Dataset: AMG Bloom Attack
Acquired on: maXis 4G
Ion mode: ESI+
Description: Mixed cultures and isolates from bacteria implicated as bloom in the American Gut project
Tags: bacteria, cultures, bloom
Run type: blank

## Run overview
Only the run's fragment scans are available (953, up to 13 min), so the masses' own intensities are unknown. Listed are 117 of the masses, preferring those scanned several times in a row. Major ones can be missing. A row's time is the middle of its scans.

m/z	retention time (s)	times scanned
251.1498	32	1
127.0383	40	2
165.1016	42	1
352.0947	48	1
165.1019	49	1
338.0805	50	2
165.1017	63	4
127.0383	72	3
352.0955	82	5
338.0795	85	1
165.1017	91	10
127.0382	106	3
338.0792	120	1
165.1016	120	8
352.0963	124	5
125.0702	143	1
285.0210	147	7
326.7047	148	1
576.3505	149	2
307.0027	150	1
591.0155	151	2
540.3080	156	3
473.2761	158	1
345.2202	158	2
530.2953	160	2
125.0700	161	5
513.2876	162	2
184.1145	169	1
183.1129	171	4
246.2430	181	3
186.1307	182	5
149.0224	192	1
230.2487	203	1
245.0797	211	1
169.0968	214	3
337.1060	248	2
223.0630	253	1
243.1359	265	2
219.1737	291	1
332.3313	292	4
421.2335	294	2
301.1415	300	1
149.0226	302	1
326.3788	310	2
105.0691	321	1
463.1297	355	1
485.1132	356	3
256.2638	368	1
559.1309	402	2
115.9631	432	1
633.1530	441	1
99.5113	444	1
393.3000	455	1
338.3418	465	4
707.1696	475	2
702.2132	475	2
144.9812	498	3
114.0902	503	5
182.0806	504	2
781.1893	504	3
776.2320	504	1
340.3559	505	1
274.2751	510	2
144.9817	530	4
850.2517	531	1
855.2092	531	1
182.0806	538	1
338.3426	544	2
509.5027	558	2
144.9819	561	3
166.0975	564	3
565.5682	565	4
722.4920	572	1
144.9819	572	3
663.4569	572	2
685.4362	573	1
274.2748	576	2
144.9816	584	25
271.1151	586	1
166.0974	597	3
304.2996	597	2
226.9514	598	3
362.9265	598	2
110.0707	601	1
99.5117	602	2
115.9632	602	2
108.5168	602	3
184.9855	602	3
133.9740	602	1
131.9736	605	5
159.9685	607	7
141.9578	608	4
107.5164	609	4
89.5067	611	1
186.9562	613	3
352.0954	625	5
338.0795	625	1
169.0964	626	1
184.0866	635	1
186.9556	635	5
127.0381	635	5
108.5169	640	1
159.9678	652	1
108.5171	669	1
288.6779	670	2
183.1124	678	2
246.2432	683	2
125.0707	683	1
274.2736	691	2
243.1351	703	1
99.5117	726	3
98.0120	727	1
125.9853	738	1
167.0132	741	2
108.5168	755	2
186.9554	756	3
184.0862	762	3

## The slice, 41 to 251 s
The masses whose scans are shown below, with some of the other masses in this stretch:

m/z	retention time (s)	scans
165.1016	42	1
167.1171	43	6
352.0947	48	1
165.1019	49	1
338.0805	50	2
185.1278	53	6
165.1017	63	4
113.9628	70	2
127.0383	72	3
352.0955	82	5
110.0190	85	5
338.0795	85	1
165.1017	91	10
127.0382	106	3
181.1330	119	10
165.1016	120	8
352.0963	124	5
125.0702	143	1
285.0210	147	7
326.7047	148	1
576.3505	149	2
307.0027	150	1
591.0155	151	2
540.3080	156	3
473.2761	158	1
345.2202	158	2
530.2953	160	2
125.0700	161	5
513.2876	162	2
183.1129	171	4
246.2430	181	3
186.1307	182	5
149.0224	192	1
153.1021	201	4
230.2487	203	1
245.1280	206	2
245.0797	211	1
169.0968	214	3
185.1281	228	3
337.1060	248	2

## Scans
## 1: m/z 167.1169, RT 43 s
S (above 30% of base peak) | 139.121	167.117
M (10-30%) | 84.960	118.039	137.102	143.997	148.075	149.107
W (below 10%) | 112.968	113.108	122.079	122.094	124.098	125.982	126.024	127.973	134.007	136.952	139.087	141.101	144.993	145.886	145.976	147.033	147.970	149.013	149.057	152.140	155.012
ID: Tentative composition C9H15N2O+. A better scan would help confirm this.

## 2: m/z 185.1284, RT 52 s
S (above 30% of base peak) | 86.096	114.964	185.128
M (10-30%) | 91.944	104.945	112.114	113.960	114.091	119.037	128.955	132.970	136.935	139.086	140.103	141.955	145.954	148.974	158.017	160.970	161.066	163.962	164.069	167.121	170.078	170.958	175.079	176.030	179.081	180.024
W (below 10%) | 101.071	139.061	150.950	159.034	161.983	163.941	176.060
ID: Tentative composition C9H17N2O2+. Some main peaks are unassigned, so the spectrum may be mixed.

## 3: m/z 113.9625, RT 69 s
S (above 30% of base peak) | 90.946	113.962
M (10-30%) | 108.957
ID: Likely inorganic or metal-containing ion. A better scan would help confirm this. (p = 0.76)

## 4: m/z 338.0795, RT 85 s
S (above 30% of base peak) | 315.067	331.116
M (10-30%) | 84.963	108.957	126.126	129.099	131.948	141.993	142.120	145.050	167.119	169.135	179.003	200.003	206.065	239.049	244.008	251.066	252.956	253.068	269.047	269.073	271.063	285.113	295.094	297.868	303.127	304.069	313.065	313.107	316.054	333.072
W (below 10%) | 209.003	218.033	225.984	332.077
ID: Formula: undetermined. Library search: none.

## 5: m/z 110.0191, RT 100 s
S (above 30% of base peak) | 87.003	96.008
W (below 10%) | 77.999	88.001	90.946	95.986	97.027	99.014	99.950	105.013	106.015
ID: Likely inorganic or metal-containing ion. (p = 0.81)

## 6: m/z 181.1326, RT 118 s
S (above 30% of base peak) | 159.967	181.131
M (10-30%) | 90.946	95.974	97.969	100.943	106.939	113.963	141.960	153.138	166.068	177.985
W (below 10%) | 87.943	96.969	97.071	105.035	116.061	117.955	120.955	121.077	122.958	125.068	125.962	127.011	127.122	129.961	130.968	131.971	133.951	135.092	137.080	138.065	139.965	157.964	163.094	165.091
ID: Neutral losses: CO to 153.138. Small ions: 127.122 C7H15N2+. Formula: undetermined. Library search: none.

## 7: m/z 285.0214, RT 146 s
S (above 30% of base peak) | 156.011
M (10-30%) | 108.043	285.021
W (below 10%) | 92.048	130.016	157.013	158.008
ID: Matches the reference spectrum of Sulfachloropyridazine. Formula C10H9ClN4O2S, ion [M+H]+, structure Nc1ccc(S(=O)(=O)Nc2ccc(Cl)nn2)cc1. Alternative with the same formula: Sulfaclozine (Nc1ccc(S(=O)(=O)Nc2cncc(Cl)n2)cc1). Compound class: Benzenoids / Benzene and substituted derivatives.
Peak assignments: 285.021 precursor; 156.011 C6H6NO2S+; 130.016 C4H5ClN3+; 108.043 C6H6NO+; 92.048 C6H6N+

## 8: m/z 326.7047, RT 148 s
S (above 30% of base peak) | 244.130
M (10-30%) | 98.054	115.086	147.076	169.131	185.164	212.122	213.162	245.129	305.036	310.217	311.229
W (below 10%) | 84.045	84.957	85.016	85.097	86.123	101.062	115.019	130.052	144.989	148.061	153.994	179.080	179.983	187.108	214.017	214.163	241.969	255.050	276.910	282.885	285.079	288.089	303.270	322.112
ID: Small ions: 115.086 C5H11N2O+, 84.045 C4H6NO+. Formula: undetermined. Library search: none.

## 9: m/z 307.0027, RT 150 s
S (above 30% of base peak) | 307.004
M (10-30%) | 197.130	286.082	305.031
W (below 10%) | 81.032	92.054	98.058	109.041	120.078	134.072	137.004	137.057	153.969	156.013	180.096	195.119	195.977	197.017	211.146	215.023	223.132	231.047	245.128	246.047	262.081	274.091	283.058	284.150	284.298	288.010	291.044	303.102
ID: Comes out with scan 7, and together they fit one molecule, C10H9ClN4O2S, as [M+H]+ there and [M+Na]+ here. That would make the ion C10H9ClN4NaO2S+.

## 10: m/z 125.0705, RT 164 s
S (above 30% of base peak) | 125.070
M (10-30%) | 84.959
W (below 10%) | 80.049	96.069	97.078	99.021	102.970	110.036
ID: Tentative composition C6H9N2O+. A better scan would help confirm this.

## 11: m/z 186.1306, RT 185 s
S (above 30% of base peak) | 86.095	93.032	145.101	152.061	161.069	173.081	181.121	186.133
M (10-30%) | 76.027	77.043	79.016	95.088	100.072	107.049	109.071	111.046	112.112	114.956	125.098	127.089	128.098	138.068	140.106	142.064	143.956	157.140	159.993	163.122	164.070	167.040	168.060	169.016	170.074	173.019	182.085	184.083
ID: Small ions: 112.112 C7H14N+, 86.095 C5H12N+. Commonly read as 86.095 (leucine or isoleucine immonium), though other structures fit. Formula: undetermined. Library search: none.

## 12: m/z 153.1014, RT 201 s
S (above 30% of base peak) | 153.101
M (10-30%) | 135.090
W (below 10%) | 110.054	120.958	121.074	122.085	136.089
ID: Tentative composition C8H13N2O+. (p = 0.67).
Ranked candidates for C8H12N2O [M+H]+: Cc1cc(N)c(CCO)cn1 (in silico) (0.13); 2-(6-amino-4-methyl-3-pyridinyl)ethanol, Cc1cc(N)ncc1CCO (0.05); something else (0.82)
Peak assignments: 153.101 precursor; 135.090 C8H11N2+; 121.074 C7H9N2+

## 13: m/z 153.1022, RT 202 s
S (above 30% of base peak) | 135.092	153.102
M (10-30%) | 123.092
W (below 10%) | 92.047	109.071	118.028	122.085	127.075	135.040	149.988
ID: Composition C8H13N2O+; not identified further. A better scan would help confirm this. (p = 0.93).
Peak assignments: 153.102 precursor; 135.092 C8H11N2+; 123.092 C7H11N2+

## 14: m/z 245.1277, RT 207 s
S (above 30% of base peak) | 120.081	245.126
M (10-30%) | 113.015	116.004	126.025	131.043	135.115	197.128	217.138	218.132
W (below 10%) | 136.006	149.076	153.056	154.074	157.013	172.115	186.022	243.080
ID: Composition C14H17N2O2+; not identified further. A better scan would help confirm this.

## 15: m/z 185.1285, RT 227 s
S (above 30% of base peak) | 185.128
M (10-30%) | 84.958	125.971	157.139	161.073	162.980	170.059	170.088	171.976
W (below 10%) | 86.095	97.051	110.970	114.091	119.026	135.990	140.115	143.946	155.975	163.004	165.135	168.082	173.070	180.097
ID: Tentative composition C9H17N2O2+. A better scan would help confirm this. Some main peaks are unassigned, so the spectrum may be mixed.

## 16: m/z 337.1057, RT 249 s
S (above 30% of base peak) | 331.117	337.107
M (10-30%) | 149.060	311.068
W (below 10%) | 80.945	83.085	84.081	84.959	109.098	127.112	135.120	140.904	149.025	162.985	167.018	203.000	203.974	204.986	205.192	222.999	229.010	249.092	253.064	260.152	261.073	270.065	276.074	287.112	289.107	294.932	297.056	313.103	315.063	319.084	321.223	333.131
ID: Small ions: 84.081 C5H10N+, 83.085 C6H11+. Formula: undetermined. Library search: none.

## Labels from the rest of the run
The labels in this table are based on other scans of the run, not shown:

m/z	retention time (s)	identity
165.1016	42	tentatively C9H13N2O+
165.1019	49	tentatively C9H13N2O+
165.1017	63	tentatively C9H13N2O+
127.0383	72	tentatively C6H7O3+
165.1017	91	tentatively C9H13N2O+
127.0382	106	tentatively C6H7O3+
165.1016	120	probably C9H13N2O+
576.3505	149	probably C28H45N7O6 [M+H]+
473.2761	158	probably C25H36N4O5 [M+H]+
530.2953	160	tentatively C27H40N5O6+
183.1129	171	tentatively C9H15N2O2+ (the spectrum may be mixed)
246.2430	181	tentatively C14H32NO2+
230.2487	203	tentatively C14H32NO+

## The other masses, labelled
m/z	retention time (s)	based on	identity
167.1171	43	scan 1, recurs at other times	tentatively C9H15N2O+ (perhaps background, or a peak's tail)
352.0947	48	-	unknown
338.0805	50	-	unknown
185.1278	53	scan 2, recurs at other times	tentatively C9H17N2O2+ (the spectrum may be mixed) (perhaps background, or a peak's tail)
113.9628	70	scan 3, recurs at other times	probably an inorganic or metal-containing ion (perhaps background, or a peak's tail)
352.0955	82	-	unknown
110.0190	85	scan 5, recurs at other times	probably an inorganic or metal-containing ion (perhaps background, or a peak's tail)
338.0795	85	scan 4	unknown
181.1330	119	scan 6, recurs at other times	unknown (perhaps background, or a peak's tail)
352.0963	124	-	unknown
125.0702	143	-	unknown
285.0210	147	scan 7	putatively Sulfachloropyridazine or an isomer, C10H9ClN4O2S [M+H]+, often an added standard
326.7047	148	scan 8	unknown
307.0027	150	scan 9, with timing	probably [M+Na]+ of the molecule that gives 285.0210 (putatively Sulfachloropyridazine or an isomer), often an added standard
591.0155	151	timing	probably [2M+Na]+ of the molecule that gives 285.0210 (putatively Sulfachloropyridazine or an isomer), often an added standard
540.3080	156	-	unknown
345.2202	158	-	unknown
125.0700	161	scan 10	tentatively C6H9N2O+
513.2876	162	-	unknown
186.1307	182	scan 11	unknown
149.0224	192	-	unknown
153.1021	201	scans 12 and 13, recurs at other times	tentatively C8H13N2O+ (perhaps background, or a peak's tail)
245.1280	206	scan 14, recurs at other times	probably C14H17N2O2+ (perhaps background, or a peak's tail)
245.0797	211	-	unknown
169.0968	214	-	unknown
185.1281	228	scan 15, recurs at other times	tentatively C9H17N2O2+ (the spectrum may be mixed) (perhaps background, or a peak's tail)
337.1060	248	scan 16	unknown

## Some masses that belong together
- At 147 s, 3 masses probably come from one molecule, putatively Sulfachloropyridazine or an isomer (C10H9ClN4O2S), often an added standard: 285.0210 [M+H]+, 307.0027 [M+Na]+ and 591.0155 [2M+Na]+.